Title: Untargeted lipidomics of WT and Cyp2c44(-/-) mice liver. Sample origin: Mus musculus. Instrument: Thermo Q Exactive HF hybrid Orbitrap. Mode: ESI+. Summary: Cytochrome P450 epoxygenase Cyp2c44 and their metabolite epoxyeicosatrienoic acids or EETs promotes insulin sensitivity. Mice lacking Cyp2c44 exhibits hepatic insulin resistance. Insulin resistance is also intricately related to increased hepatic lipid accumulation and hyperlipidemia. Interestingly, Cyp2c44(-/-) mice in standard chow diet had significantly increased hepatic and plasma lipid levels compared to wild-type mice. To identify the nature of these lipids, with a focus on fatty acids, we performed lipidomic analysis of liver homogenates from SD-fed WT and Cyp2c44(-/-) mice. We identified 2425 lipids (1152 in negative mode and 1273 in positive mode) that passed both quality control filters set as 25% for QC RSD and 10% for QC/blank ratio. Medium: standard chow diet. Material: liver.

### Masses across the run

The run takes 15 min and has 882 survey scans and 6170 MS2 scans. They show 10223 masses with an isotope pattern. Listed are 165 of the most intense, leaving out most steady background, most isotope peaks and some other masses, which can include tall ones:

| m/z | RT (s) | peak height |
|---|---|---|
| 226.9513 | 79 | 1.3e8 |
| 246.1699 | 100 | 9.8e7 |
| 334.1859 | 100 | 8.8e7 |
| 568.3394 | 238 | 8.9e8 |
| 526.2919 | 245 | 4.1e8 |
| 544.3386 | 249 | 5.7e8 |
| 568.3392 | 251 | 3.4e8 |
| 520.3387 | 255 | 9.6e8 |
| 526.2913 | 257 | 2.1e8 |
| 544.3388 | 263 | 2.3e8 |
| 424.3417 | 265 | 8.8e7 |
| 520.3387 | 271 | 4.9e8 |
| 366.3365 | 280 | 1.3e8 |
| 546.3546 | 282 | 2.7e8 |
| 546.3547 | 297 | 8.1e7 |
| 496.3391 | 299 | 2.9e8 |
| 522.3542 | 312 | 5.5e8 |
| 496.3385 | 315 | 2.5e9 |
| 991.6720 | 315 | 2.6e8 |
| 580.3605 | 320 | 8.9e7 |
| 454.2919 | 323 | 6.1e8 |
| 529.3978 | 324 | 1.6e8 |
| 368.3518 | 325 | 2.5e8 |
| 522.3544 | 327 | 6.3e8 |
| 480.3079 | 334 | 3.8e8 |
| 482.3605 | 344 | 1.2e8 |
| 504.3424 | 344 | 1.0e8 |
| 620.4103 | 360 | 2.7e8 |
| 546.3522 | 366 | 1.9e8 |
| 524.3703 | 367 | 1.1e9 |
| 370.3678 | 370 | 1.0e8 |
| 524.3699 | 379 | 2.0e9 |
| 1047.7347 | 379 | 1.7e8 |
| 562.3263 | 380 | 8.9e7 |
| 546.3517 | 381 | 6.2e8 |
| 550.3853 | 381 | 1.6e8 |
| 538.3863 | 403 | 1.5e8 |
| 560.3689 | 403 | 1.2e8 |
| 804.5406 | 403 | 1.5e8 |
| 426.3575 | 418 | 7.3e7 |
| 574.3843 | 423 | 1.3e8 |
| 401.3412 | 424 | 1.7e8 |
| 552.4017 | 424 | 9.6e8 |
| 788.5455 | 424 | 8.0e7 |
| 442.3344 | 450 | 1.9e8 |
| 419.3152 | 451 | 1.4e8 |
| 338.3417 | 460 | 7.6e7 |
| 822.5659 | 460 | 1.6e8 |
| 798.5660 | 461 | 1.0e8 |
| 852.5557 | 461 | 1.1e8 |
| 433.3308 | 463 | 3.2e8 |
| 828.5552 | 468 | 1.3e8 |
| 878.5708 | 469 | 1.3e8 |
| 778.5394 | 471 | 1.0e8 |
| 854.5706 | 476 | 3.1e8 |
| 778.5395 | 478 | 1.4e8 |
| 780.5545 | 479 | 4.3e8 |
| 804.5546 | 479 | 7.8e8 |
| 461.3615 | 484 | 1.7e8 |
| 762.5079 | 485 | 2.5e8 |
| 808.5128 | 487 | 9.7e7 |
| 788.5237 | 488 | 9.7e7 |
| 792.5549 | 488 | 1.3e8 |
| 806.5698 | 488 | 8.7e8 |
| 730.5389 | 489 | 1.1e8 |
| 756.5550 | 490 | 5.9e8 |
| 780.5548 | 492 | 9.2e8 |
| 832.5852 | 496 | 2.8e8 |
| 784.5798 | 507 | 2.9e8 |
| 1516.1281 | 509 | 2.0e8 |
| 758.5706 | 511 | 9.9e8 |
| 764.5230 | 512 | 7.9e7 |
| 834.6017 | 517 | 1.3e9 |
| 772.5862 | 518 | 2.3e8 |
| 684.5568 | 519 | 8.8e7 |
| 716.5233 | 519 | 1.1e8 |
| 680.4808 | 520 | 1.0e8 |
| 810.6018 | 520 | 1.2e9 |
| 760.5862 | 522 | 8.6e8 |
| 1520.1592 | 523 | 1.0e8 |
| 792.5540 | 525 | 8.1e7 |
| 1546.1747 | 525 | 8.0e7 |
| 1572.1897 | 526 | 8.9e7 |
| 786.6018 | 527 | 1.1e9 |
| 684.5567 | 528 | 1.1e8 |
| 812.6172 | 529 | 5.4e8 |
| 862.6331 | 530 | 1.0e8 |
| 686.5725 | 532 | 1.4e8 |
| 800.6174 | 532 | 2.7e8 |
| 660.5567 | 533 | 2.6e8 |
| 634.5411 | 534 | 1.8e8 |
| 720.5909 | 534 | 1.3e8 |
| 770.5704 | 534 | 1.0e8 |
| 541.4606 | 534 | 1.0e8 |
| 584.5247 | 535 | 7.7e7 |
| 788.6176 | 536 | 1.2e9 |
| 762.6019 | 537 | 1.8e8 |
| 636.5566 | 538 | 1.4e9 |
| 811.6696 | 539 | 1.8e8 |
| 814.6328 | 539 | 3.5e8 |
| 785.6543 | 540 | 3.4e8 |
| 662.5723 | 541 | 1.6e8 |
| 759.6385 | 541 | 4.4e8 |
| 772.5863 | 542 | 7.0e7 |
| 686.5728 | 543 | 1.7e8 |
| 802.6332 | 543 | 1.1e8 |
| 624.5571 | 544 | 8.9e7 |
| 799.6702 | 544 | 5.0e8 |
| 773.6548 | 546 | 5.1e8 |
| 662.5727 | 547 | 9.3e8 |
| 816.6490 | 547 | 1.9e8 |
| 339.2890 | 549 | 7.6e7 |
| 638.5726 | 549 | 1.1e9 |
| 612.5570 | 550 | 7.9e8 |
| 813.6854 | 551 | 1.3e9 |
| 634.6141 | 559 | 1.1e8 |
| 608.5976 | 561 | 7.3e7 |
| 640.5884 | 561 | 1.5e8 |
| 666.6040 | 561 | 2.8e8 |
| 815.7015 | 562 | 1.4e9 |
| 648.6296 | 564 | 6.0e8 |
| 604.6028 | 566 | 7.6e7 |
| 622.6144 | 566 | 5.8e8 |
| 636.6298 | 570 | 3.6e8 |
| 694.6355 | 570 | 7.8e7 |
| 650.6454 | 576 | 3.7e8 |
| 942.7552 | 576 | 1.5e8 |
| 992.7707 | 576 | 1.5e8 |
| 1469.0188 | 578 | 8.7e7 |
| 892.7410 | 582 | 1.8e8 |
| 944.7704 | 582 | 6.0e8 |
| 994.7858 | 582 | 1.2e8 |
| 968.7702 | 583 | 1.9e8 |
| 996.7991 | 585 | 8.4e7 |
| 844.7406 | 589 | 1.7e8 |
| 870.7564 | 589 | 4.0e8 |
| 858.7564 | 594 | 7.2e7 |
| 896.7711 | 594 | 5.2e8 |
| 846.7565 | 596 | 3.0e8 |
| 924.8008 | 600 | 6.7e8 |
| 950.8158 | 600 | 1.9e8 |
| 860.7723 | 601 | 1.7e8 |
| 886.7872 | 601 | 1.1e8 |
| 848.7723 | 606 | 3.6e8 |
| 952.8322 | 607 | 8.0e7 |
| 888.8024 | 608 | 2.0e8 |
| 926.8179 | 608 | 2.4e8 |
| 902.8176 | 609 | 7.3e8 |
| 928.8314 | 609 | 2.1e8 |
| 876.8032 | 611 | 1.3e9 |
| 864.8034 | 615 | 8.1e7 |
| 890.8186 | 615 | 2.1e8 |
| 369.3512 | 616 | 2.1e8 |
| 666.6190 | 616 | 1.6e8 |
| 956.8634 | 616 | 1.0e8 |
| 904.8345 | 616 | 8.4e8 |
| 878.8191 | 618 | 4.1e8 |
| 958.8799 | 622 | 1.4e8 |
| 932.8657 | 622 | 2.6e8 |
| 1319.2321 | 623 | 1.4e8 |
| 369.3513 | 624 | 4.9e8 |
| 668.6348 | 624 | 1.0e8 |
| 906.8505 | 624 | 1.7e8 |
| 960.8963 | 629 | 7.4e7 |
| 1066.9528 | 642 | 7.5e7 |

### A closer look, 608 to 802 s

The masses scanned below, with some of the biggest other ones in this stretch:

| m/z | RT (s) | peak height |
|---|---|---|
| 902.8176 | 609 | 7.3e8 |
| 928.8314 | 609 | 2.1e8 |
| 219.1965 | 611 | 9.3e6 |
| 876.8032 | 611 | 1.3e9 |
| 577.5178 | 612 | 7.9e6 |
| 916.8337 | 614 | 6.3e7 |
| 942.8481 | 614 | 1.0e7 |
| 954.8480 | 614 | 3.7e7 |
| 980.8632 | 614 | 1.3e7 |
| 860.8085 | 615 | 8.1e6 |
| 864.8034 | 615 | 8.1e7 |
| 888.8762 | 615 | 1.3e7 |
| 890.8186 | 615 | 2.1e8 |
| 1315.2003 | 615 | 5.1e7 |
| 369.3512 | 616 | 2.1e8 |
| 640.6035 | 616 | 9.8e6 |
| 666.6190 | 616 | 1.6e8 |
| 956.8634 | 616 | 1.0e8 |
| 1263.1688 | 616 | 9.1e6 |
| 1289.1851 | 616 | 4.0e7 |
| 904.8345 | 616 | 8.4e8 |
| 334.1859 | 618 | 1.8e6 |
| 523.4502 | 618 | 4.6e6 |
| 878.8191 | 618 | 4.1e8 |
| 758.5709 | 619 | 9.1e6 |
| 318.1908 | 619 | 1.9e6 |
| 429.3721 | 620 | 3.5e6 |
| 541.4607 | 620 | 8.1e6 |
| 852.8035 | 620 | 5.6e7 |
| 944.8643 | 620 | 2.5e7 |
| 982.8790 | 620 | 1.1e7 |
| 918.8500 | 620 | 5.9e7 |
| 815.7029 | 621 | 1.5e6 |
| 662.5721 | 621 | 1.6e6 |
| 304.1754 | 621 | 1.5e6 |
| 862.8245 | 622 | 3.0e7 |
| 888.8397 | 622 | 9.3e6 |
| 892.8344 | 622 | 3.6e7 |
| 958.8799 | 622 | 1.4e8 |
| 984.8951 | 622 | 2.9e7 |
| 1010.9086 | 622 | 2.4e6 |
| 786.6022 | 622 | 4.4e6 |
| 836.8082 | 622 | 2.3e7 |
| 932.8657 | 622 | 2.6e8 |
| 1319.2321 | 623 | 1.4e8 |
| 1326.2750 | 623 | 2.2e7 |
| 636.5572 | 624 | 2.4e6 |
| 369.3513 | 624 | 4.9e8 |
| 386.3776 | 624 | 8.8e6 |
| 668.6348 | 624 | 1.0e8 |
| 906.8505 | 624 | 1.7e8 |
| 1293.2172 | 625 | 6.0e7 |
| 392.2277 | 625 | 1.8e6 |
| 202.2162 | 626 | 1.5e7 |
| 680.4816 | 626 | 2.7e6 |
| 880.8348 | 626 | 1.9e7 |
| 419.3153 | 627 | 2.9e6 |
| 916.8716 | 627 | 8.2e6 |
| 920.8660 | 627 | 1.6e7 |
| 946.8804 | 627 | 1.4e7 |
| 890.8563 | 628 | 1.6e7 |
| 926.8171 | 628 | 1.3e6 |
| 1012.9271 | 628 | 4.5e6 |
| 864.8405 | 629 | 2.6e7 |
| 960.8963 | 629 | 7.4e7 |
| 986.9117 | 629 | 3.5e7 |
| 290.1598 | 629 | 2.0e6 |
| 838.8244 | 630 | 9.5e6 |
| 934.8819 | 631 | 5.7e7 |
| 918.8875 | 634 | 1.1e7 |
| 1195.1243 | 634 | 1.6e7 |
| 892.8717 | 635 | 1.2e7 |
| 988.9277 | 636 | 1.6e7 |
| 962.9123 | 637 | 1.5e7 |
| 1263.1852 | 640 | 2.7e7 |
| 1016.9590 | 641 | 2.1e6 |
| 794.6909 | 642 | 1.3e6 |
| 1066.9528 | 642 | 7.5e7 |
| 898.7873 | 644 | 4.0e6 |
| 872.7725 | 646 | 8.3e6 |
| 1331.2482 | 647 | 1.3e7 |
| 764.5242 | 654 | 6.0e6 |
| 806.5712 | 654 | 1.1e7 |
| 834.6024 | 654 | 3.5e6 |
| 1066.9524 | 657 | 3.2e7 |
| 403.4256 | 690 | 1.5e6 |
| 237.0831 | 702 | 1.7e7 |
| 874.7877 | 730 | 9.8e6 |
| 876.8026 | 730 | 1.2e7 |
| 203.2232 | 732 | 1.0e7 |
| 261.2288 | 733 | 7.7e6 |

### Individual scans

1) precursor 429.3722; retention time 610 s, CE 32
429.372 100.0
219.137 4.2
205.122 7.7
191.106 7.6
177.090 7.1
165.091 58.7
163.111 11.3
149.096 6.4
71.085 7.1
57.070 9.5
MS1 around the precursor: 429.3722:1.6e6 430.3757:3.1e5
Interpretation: Ion formula C29H49O2+; adduct and structure open. Estimated probability 0.99. Class: Prenol lipids.
Peak assignments:
- 57.070 C4H9+
- 71.085 C5H11+
- 149.096 C10H13O+
- 163.111 C11H15O+
- 165.091 C10H13O2+
- 177.090 C11H13O2+
- 191.106 C12H15O2+
- 205.122 C13H17O2+
- 219.137 C14H19O2+
- 429.372 C29H49O2+ (precursor)

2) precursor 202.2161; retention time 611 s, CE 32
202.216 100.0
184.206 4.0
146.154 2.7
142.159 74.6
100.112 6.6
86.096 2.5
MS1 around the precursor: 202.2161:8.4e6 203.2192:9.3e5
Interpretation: Ion C12H28NO+, likely [M+H]+ of C12H27NO; structure open. Estimated probability 0.97.
Peak assignments:
- 100.112 C6H14N+
- 142.159 C9H20N+
- 184.206 C12H26N+
- 202.216 C12H28NO+ (precursor)
Chance of each structure for C12H27NO [M+H]+:
- 4-(dibutylamino)butan-2-ol, CCCCN(CCCC)CCC(C)O (in silico) (0.16)
- not listed (0.84)

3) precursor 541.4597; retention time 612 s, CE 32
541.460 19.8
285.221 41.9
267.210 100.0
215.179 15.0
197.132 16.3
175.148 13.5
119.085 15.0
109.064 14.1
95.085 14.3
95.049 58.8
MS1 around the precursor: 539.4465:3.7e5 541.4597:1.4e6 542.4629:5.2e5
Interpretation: Ion formula C36H61O3+; adduct and structure open. Estimated probability 0.91.
Peak assignments:
- 95.049 C6H7O+
- 95.085 C7H11+
- 109.064 C7H9O+
- 119.085 C9H11+
- 175.148 C13H19+
- 197.132 C15H17+
- 215.179 C16H23+
- 267.210 C20H27+
- 285.221 C20H29O+
- 541.460 C36H61O3+ (precursor)
Chance of each structure for C36H60O3 [M+H]+:
- CCCCCCCCCCCCCCCC(=O)OCC=C(C)C=CC=C(C)C=CC12OC1(C)CCCC2(C)C (0.16)
- not listed (0.84)

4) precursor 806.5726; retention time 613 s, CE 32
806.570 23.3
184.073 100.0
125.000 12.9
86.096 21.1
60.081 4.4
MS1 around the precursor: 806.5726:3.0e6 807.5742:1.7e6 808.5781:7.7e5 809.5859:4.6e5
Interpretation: Level 3: PC 38:6 | C46H80NO8P | [M+H]+.
Peak assignments:
- 60.081 C3H10N+
- 86.096 C5H12N+
- 125.000 C2H6O4P+
- 184.073 C5H15NO4P+
- 806.570 C46H81NO8P+ (precursor)

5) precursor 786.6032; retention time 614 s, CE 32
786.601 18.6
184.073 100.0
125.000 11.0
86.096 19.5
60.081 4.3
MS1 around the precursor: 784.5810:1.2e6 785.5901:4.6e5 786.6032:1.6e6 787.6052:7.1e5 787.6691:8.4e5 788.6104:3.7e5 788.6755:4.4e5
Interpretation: Lipid: PC 36:2 (C44H84NO8P, [M+H]+).
Peak assignments:
- 60.081 C3H10N+
- 86.096 C5H12N+
- 125.000 C2H6O4P+
- 184.073 C5H15NO4P+
- 786.601 C44H85NO8P+ (precursor)

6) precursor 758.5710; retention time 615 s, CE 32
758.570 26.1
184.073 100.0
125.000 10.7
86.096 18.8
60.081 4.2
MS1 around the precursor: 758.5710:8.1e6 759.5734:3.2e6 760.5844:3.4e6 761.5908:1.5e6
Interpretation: Lipid: PC 34:2 (C42H80NO8P, [M+H]+).
Peak assignments:
- 60.081 C3H10N+
- 86.096 C5H12N+
- 125.000 C2H6O4P+
- 184.073 C5H15NO4P+
- 758.570 C42H81NO8P+ (precursor)

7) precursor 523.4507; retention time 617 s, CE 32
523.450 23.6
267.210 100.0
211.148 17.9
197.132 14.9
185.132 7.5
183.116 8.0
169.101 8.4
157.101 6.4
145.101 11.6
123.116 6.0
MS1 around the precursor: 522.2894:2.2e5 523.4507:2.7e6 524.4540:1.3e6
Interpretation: Ion formula C36H59O2+; adduct and structure open. Estimated probability 0.96.
Peak assignments:
- 145.101 C11H13+
- 157.101 C12H13+
- 169.101 C13H13+
- 183.116 C14H15+
- 185.132 C14H17+
- 197.132 C15H17+
- 211.148 C16H19+
- 267.210 C20H27+
- 523.450 C36H59O2+ (precursor)
Chance of each structure:
- CCCCCCCCCCCCCCCC(=O)OCC=C(C)C=CC=C(C)C#CC1=C(C)CCCC1(C)C as [M+H]+ (in silico) (0.07)
- CCCCCCCCCCCCCCCC(=O)OCC=C(C)C(O)C#CC(C)=CCC1=C(C)CCCC1(C)C as [M+H-H2O]+ (0.03)
- not listed (0.90)

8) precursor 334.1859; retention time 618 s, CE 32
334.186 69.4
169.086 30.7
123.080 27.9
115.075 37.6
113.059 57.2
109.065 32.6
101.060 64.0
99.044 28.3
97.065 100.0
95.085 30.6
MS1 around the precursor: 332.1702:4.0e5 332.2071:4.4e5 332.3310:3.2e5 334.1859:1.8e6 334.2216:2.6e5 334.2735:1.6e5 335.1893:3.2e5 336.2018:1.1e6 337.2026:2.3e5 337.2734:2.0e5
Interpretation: Ion C15H28NO7+, likely [M+NH4]+ of C15H24O7; structure open. Estimated probability 0.90.
Peak assignments:
- 95.085 C7H11+
- 97.065 C6H9O+
- 99.044 C5H7O2+
- 101.060 C5H9O2+
- 109.065 C7H9O+
- 113.059 C6H9O2+
- 115.075 C6H11O2+
- 169.086 C9H13O3+
- 334.186 C15H28NO7+ (precursor)

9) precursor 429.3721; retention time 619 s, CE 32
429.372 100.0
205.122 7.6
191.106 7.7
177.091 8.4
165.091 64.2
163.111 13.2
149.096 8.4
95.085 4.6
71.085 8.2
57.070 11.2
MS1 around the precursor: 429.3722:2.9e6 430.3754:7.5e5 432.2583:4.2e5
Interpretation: Ion formula C29H49O2+; adduct and structure open. Estimated probability 0.99. Class: Prenol lipids.
Peak assignments:
- 57.070 C4H9+
- 71.085 C5H11+
- 95.085 C7H11+
- 149.096 C10H13O+
- 163.111 C11H15O+
- 165.091 C10H13O2+
- 177.091 C11H13O2+
- 191.106 C12H15O2+
- 205.122 C13H17O2+
- 429.372 C29H49O2+ (precursor)

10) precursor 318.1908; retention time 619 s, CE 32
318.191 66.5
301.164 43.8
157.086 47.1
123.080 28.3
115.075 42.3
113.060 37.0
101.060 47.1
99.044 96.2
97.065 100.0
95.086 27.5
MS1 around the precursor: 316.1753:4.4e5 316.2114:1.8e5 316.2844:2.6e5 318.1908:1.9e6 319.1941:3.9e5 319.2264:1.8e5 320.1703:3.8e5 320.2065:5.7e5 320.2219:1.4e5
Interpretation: Ion C15H28NO6+, likely [M+NH4]+ of C15H24O6; structure open. Estimated probability 0.93.
Peak assignments:
- 95.086 C7H11+
- 97.065 C6H9O+
- 99.044 C5H7O2+
- 101.060 C5H9O2+
- 113.060 C6H9O2+
- 115.075 C6H11O2+
- 157.086 C8H13O3+
- 301.164 C15H25O6+
- 318.191 C15H28NO6+ (precursor)

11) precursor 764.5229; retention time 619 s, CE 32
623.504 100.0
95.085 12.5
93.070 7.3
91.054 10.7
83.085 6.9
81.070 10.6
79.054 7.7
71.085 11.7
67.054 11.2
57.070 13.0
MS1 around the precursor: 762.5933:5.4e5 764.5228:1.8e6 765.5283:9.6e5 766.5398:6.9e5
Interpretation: Level 3: PE 38:6 | C43H74NO8P | [M+H]+.
Peak assignments:
- 57.070 C4H9+
- 67.054 C5H7+
- 71.085 C5H11+
- 79.054 C6H7+
- 81.070 C6H9+
- 83.085 C6H11+
- 91.054 C7H7+
- 93.070 C7H9+
- 95.085 C7H11+
- 623.504 C41H67O4+

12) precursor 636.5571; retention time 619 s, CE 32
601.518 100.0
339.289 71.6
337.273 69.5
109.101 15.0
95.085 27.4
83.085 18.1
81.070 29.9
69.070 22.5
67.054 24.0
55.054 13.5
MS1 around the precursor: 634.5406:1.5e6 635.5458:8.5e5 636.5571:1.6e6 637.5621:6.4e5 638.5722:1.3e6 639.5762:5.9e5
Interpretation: Fragments are those of a diacylglycerol. Mass fits DG 18:1_18:2, C39H70O5, as [M+NH4]+.
Peak assignments:
- 55.054 C4H7+
- 67.054 C5H7+
- 69.070 C5H9+
- 81.070 C6H9+
- 83.085 C6H11+
- 95.085 C7H11+
- 109.101 C8H13+
- 337.273 C21H37O3+
- 339.289 C21H39O3+
- 601.518 C39H69O4+

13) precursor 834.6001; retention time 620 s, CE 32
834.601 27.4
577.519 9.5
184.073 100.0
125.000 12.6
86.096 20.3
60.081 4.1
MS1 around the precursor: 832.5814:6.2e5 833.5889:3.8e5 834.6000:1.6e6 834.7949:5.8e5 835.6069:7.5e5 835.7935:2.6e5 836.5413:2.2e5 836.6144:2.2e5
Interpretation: Level 3: PC 40:6 | C48H84NO8P | [M+H]+.
Peak assignments:
- 60.081 C3H10N+
- 86.096 C5H12N+
- 125.000 C2H6O4P+
- 184.073 C5H15NO4P+
- 577.519 C37H69O4+
- 834.601 C48H85NO8P+ (precursor)

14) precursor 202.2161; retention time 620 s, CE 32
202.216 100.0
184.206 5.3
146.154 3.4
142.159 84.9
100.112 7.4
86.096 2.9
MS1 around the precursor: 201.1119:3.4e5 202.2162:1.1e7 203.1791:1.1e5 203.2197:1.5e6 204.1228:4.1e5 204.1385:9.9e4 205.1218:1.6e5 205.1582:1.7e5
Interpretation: Ion C12H28NO+, likely [M+H]+ of C12H27NO; structure open. Estimated probability 0.96.
Peak assignments:
- 100.112 C6H14N+
- 142.159 C9H20N+
- 184.206 C12H26N+
- 202.216 C12H28NO+ (precursor)
Chance of each structure for C12H27NO [M+H]+:
- 4-(dibutylamino)butan-2-ol, CCCCN(CCCC)CCC(C)O (in silico) (0.16)
- not listed (0.84)

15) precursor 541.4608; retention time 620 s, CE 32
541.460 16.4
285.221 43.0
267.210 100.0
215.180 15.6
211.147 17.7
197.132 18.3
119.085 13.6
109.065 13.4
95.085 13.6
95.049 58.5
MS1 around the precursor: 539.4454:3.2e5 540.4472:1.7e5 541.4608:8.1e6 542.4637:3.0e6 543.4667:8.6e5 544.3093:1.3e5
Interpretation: Ion formula C36H61O3+; adduct and structure open. Estimated probability 0.91.
Peak assignments:
- 95.049 C6H7O+
- 95.085 C7H11+
- 109.065 C7H9O+
- 119.085 C9H11+
- 197.132 C15H17+
- 211.147 C16H19+
- 215.180 C16H23+
- 267.210 C20H27+
- 285.221 C20H29O+
- 541.460 C36H61O3+ (precursor)
Chance of each structure for C36H60O3 [M+H]+:
- CCCCCCCCCCCCCCCC(=O)OCC=C(C)C=CC=C(C)C=CC12OC1(C)CCCC2(C)C (0.16)
- not listed (0.84)

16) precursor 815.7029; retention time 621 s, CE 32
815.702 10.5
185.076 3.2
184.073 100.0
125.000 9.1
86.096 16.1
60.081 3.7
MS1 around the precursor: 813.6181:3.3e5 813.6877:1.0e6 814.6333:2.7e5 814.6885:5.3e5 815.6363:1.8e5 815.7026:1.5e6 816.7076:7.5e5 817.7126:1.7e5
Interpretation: Lipid: SM 42:1;O2 (C47H95N2O6P, [M+H]+).
Peak assignments:
- 86.096 C5H12N+
- 125.000 C2H6O4P+
- 184.073 C5H15NO4P+
- 815.702 C47H96N2O6P+ (precursor)

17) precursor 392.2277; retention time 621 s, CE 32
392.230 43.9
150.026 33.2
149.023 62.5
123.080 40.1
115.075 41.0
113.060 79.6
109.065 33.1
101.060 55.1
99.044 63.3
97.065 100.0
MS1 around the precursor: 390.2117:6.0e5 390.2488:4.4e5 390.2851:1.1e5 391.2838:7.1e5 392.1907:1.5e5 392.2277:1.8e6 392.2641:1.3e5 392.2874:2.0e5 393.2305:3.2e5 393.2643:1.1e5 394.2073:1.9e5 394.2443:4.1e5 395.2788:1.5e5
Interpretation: Ion C18H34NO8+, likely [M+NH4]+ of C18H30O8; structure open. Estimated probability 0.98.
Peak assignments:
- 97.065 C6H9O+
- 99.044 C5H7O2+
- 101.060 C5H9O2+
- 109.065 C7H9O+
- 113.060 C6H9O2+
- 115.075 C6H11O2+
- 149.023 C8H5O3+
- 392.230 C18H34NO8+ (precursor)

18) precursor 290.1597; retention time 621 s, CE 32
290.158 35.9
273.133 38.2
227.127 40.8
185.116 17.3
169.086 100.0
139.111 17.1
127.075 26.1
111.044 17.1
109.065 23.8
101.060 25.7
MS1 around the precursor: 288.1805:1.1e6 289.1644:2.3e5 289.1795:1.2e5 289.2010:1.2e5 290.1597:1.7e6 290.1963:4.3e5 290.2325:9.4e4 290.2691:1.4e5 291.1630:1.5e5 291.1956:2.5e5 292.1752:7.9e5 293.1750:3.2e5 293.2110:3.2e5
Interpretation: Ion formula C13H24NO6+; adduct and structure open. Estimated probability 0.98.
Peak assignments:
- 101.060 C5H9O2+
- 109.065 C7H9O+
- 111.044 C6H7O2+
- 127.075 C7H11O2+
- 139.111 C9H15O+
- 169.086 C9H13O3+
- 185.116 C10H17O3+
- 227.127 C12H19O4+
- 273.133 C13H21O6+
- 290.158 C13H24NO6+ (precursor)

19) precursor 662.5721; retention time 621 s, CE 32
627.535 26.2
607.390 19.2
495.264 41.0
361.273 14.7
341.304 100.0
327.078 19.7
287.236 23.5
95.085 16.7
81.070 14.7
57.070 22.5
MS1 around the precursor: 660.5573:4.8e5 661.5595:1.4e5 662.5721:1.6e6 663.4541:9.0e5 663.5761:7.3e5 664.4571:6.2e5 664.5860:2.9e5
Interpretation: diacylglycerol; DG 18:0_20:4; C41H72O5; [M+NH4]+.
Peak assignments:
- 57.070 C4H9+
- 81.070 C6H9+
- 95.085 C7H11+
- 287.236 C20H31O+
- 341.304 C21H41O3+
- 361.273 C23H37O3+
- 627.535 C41H71O4+

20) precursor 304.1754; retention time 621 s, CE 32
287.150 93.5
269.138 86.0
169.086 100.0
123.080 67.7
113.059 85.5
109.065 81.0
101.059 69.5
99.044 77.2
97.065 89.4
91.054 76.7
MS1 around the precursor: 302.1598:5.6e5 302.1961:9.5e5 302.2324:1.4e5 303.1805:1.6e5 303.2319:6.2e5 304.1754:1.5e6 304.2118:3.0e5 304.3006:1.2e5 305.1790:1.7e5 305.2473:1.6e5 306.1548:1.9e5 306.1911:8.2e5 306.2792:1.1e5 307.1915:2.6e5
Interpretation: Ion formula C14H26NO6+; adduct and structure open. Estimated probability 0.99.
Peak assignments:
- 91.054 C7H7+
- 97.065 C6H9O+
- 99.044 C5H7O2+
- 101.059 C5H9O2+
- 109.065 C7H9O+
- 113.059 C6H9O2+
- 169.086 C9H13O3+
- 269.138 C14H21O5+
- 287.150 C14H23O6+

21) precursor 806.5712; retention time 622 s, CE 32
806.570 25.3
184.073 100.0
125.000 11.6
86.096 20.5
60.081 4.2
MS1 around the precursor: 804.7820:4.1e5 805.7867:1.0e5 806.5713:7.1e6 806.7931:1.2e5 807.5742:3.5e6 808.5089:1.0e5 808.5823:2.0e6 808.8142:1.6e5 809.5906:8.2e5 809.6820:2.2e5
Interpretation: PC 38:6, C46H80NO8P, [M+H]+; phosphatidylcholine by its class-specific fragments.
Peak assignments:
- 60.081 C3H10N+
- 86.096 C5H12N+
- 125.000 C2H6O4P+
- 184.073 C5H15NO4P+
- 806.570 C46H81NO8P+ (precursor)

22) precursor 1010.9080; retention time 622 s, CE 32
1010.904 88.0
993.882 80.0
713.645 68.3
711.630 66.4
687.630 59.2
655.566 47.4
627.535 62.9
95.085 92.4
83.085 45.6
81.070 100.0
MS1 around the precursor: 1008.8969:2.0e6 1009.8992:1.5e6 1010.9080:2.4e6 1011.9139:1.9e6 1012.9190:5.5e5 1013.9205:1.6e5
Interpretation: [M+NH4]+ of TG 62:5, C65H116O6 (rule-based lipid annotation). Only the total of carbons and double bonds is known.
Peak assignments:
- 81.070 C6H9+
- 83.085 C6H11+
- 95.085 C7H11+
- 627.535 C41H71O4+
- 655.566 C43H75O4+
- 687.630 C45H83O4+
- 711.630 C47H83O4+
- 713.645 C47H85O4+
- 993.882 C65H117O6+
- 1010.904 C65H120NO6+ (precursor)

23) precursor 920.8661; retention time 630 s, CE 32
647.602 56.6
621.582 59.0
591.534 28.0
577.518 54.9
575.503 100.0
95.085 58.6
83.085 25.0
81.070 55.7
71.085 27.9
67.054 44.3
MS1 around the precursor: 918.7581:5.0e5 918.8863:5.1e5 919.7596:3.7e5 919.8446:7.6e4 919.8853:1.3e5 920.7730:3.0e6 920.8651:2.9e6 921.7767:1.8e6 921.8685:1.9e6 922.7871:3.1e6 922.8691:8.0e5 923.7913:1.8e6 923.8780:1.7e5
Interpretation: Best ion formula, uncertain: C58H114NO6+. Estimated probability 0.87. The spectrum may be mixed.
Peak assignments:
- 67.054 C5H7+
- 71.085 C5H11+
- 81.070 C6H9+
- 83.085 C6H11+
- 95.085 C7H11+
- 577.518 C37H69O4+
- 591.534 C38H71O4+
- 621.582 C40H77O4+

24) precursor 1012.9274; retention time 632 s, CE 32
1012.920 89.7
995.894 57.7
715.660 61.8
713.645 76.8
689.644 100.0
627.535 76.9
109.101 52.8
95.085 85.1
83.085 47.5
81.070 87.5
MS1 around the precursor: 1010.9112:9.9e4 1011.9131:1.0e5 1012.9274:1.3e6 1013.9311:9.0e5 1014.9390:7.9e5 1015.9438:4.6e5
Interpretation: Ion formula C65H122NO6+; adduct and structure open. Estimated probability 0.98. Class: Glycerolipids.
Peak assignments:
- 81.070 C6H9+
- 83.085 C6H11+
- 95.085 C7H11+
- 109.101 C8H13+
- 627.535 C41H71O4+
- 689.644 C45H85O4+
- 713.645 C47H85O4+
- 715.660 C47H87O4+
- 995.894 C65H119O6+
- 1012.920 C65H122NO6+ (precursor)

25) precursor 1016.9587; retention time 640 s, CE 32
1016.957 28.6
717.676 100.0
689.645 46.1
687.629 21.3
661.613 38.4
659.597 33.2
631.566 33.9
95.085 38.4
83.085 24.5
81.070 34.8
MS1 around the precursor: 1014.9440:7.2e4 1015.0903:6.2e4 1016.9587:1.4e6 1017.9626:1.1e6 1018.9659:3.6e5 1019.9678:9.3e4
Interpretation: Lipid: TG 62:2 (C65H122O6, [M+NH4]+).
Peak assignments:
- 81.070 C6H9+
- 83.085 C6H11+
- 95.085 C7H11+
- 631.566 C41H75O4+
- 659.597 C43H79O4+
- 661.613 C43H81O4+
- 687.629 C45H83O4+
- 689.645 C45H85O4+
- 717.676 C47H89O4+
- 1016.957 C65H126NO6+ (precursor)

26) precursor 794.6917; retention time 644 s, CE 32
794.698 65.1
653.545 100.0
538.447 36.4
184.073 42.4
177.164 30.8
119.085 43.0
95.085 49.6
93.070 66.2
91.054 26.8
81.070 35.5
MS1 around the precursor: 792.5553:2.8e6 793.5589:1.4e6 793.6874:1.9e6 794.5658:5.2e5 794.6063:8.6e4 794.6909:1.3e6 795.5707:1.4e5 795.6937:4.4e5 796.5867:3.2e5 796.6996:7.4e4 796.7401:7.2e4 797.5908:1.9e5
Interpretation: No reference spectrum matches. No confident formula. By mass alone: 119.085 C9H11+, 95.085 C7H11+, 93.070 C7H9+, 91.054 C7H7+, 81.070 C6H9+. Often a marker: 91.054 (benzyl or tropylium); isomers are possible.

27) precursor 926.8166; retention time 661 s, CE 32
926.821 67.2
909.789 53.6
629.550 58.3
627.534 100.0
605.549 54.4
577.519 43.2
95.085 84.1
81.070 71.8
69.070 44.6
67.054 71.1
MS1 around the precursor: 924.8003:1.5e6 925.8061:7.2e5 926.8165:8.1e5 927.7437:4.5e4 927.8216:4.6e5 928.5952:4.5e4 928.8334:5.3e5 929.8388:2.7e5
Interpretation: triacylglycerol; TG 56:5; C59H104O6; [M+NH4]+.
Peak assignments:
- 67.054 C5H7+
- 69.070 C5H9+
- 81.070 C6H9+
- 95.085 C7H11+
- 577.519 C37H69O4+
- 605.549 C39H73O4+
- 627.534 C41H71O4+
- 629.550 C41H73O4+
- 909.789 C59H105O6+
- 926.821 C59H108NO6+ (precursor)

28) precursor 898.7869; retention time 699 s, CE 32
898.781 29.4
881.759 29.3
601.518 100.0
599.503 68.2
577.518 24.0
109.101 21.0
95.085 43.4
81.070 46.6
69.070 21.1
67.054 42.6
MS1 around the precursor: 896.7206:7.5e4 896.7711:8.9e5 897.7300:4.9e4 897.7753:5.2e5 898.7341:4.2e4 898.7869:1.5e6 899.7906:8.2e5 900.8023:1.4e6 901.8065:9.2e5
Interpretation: triacylglycerol; TG 54:5; C57H100O6; [M+NH4]+. Only the total of carbons and double bonds is known.
Peak assignments:
- 67.054 C5H7+
- 69.070 C5H9+
- 81.070 C6H9+
- 95.085 C7H11+
- 109.101 C8H13+
- 577.518 C37H69O4+
- 599.503 C39H67O4+
- 601.518 C39H69O4+
- 881.759 C57H101O6+
- 898.781 C57H104NO6+ (precursor)

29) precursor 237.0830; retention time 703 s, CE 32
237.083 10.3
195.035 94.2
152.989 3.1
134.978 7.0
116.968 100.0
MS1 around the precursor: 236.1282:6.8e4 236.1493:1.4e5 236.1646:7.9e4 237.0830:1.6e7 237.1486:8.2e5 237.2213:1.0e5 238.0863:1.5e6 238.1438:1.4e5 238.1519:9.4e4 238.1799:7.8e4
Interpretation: Reads as inorganic or metal-containing ion. Estimated probability 0.93.

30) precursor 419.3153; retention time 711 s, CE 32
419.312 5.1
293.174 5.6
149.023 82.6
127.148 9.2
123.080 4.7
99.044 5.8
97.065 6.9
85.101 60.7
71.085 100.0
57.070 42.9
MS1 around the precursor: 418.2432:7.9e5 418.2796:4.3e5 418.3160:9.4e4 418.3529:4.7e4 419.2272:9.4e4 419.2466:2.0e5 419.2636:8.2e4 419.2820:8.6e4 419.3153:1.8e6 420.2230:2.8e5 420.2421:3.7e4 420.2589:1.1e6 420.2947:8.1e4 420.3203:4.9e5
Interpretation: Ion C26H43O4+, likely [M+H]+ of C26H42O4; structure open. Estimated probability 0.94. Class: Benzene and substituted derivatives.
Peak assignments:
- 57.070 C4H9+
- 71.085 C5H11+
- 85.101 C6H13+
- 97.065 C6H9O+
- 99.044 C5H7O2+
- 127.148 C9H19+
- 149.023 C8H5O3+
- 293.174 C17H25O4+
- 419.312 C26H43O4+ (precursor)

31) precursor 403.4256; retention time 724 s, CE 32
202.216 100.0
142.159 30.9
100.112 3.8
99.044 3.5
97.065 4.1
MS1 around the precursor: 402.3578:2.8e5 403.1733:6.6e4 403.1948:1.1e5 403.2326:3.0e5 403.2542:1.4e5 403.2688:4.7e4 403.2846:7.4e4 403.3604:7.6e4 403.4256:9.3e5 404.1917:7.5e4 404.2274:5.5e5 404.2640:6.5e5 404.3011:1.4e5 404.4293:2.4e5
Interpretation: Best ion formula, uncertain: C24H55N2O2+. Estimated probability 0.58.
Peak assignments:
- 97.065 C6H9O+
- 142.159 C9H20N+
- 202.216 C12H28NO+

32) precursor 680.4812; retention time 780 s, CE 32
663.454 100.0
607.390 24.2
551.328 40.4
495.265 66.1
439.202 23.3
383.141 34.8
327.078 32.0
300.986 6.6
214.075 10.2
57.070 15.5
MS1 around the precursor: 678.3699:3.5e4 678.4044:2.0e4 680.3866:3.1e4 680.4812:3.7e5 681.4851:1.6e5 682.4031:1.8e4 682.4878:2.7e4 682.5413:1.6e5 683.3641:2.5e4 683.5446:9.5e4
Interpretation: Tentatively Tris(2,4-di-tert-butylphenyl)phosphate, CC(C)(C)c1ccc(OP(=O)(Oc2ccc(C(C)(C)C)cc2C(C)(C)C)Oc2ccc(C(C)(C)C)cc2C(C)(C)C)c(C(C)(C)C)c1 (C42H63O4P, [M+NH4]+). Estimated probability 0.57. Class: Organic phosphoric acids and derivatives.
Peak assignments:
- 57.070 C4H9+
- 214.075 C10H15O3P+•
- 383.141 C22H24O4P+
- 439.202 C26H32O4P+
- 495.265 C30H40O4P+
- 551.328 C34H48O4P+
- 607.390 C38H56O4P+
- 663.454 C42H64O4P+
Chance of each structure for C42H63O4P [M+NH4]+:
- Tris(2,4-di-tert-butylphenyl)phosphate, CC(C)(C)c1ccc(OP(=O)(Oc2ccc(C(C)(C)C)cc2C(C)(C)C)Oc2ccc(C(C)(C)C)cc2C(C)(C)C)c(C(C)(C)C)c1 (0.57)
- not listed (0.43)

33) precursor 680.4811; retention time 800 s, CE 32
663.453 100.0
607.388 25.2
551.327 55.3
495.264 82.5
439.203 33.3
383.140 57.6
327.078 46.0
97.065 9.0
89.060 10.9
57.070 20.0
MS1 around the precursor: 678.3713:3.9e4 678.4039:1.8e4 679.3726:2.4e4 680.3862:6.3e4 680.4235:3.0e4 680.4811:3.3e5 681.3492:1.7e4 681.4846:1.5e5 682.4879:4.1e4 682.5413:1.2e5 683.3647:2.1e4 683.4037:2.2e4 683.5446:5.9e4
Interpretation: Tentatively Tris(2,4-di-tert-butylphenyl)phosphate, CC(C)(C)c1ccc(OP(=O)(Oc2ccc(C(C)(C)C)cc2C(C)(C)C)Oc2ccc(C(C)(C)C)cc2C(C)(C)C)c(C(C)(C)C)c1 (C42H63O4P, [M+NH4]+). Estimated probability 0.57. Class: Organic phosphoric acids and derivatives.
Peak assignments:
- 57.070 C4H9+
- 97.065 C6H9O+
- 383.140 C22H24O4P+
- 439.203 C26H32O4P+
- 495.264 C30H40O4P+
- 551.327 C34H48O4P+
- 607.388 C38H56O4P+
- 663.453 C42H64O4P+
Chance of each structure for C42H63O4P [M+NH4]+:
- Tris(2,4-di-tert-butylphenyl)phosphate, CC(C)(C)c1ccc(OP(=O)(Oc2ccc(C(C)(C)C)cc2C(C)(C)C)Oc2ccc(C(C)(C)C)cc2C(C)(C)C)c(C(C)(C)C)c1 (0.57)
- not listed (0.43)

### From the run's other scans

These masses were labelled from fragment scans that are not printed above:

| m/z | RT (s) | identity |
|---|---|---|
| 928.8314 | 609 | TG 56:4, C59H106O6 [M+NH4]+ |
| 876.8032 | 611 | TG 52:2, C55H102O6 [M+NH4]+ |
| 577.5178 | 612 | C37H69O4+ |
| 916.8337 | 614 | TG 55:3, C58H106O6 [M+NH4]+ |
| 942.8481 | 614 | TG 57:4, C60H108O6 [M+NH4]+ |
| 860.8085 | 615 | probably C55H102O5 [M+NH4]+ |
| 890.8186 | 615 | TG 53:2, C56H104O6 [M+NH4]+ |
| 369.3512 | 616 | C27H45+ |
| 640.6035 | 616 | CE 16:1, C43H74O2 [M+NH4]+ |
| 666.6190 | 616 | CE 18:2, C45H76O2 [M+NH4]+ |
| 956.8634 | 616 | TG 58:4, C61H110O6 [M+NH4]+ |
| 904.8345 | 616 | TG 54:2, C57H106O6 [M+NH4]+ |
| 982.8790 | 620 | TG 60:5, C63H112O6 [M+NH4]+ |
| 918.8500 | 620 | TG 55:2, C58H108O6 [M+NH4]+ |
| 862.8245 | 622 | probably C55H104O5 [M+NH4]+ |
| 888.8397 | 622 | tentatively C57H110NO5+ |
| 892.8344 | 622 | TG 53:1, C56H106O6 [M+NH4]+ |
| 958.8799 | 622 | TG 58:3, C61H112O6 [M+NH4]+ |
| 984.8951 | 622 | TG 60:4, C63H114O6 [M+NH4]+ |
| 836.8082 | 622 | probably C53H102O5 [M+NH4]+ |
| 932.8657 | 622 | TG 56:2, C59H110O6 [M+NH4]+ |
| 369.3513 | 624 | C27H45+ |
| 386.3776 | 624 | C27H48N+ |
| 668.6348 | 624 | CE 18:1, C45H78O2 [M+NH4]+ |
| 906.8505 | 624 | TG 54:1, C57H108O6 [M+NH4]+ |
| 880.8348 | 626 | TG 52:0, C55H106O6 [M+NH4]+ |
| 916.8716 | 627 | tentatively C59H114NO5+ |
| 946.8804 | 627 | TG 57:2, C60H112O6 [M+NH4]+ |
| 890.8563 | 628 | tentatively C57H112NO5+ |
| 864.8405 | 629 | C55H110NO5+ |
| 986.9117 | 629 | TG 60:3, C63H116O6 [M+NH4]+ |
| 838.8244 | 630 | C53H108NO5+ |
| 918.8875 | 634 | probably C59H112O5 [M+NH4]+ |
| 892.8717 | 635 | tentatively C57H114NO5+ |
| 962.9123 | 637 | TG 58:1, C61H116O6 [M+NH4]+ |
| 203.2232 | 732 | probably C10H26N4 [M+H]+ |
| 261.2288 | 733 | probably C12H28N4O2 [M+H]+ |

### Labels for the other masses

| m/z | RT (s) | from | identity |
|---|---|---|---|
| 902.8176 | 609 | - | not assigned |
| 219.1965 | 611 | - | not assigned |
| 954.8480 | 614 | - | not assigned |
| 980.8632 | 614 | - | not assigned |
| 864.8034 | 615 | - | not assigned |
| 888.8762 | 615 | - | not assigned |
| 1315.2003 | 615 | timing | probably [2M+NH4]+ of the molecule that gives 666.6190 (CE 18:2) |
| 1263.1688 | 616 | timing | probably [2M+NH4]+ of the molecule that gives 640.6035 (CE 16:1) |
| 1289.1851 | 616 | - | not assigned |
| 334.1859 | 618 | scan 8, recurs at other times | probably C15H24O7 [M+NH4]+ (perhaps background, or a peak's tail) |
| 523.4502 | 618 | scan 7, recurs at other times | C36H59O2+ (perhaps background, or a peak's tail) |
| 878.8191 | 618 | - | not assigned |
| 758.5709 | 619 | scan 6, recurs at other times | PC 34:2, C42H80NO8P [M+H]+ (perhaps background, or a peak's tail) |
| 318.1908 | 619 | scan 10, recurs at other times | probably C15H24O6 [M+NH4]+ (perhaps background, or a peak's tail) |
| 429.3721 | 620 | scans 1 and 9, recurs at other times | C29H49O2+ (perhaps background, or a peak's tail) |
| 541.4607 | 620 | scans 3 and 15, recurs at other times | C36H61O3+ (perhaps background, or a peak's tail) |
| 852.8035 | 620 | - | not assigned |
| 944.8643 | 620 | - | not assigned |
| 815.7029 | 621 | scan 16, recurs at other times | SM 42:1;O2, C47H95N2O6P [M+H]+ (perhaps background, or a peak's tail) |
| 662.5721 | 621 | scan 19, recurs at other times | DG 18:0_20:4, C41H72O5 [M+NH4]+ (perhaps background, or a peak's tail) |
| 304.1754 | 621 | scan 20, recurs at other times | C14H26NO6+ (perhaps background, or a peak's tail) |
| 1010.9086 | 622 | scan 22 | TG 62:5, C65H116O6 [M+NH4]+ |
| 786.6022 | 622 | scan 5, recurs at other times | PC 36:2, C44H84NO8P [M+H]+ (perhaps background, or a peak's tail) |
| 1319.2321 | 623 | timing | probably [2M+NH4]+ of the molecule that gives 668.6348 (CE 18:1) |
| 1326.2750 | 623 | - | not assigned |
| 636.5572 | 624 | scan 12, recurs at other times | DG 18:1_18:2, C39H70O5 [M+NH4]+ (perhaps background, or a peak's tail) |
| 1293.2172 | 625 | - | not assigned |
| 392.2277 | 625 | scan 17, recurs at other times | probably C18H30O8 [M+NH4]+ (perhaps background, or a peak's tail) |
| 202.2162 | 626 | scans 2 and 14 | probably C12H27NO [M+H]+ |
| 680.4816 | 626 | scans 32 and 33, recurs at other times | tentatively Tris(2,4-di-tert-butylphenyl)phosphate, C42H63O4P [M+NH4]+, usually a lab contaminant (perhaps background, or a peak's tail) |
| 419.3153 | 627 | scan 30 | probably C26H42O4 [M+H]+ |
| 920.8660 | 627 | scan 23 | tentatively C58H114NO6+ (the spectrum may be mixed) |
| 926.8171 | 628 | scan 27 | TG 56:5, C59H104O6 [M+NH4]+ |
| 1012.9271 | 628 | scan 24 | C65H122NO6+ |
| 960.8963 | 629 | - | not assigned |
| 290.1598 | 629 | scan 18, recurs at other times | C13H24NO6+ (perhaps background, or a peak's tail) |
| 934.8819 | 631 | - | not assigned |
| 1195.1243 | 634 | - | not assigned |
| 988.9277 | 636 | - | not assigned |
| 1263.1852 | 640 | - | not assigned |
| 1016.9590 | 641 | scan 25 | TG 62:2, C65H122O6 [M+NH4]+ |
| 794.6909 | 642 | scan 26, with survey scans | probably an isotope peak of 793.6874 |
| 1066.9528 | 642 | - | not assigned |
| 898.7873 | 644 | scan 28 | TG 54:5, C57H100O6 [M+NH4]+ |
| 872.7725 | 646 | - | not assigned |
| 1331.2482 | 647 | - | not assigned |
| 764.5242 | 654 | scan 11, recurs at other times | PE 38:6, C43H74NO8P [M+H]+ (perhaps background, or a peak's tail) |
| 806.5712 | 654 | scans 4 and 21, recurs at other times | PC 38:6, C46H80NO8P [M+H]+ (perhaps background, or a peak's tail) |
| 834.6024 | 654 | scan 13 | PC 40:6, C48H84NO8P [M+H]+ |
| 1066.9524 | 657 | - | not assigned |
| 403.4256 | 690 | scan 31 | tentatively C24H55N2O2+ |
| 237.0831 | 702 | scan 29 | probably an inorganic or metal-containing ion |
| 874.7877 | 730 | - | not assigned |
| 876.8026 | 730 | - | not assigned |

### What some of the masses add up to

- At 616 s, 2 masses probably come from one molecule, CE 18:2 (C45H76O2): 666.6190 [M+NH4]+ and 1315.2003 [2M+NH4]+.
- At 616 s, 2 masses probably come from one molecule, CE 16:1 (C43H74O2): 640.6035 [M+NH4]+ and 1263.1688 [2M+NH4]+.
- At 624 s, 2 masses probably come from one molecule, CE 18:1 (C45H78O2): 668.6348 [M+NH4]+ and 1319.2321 [2M+NH4]+.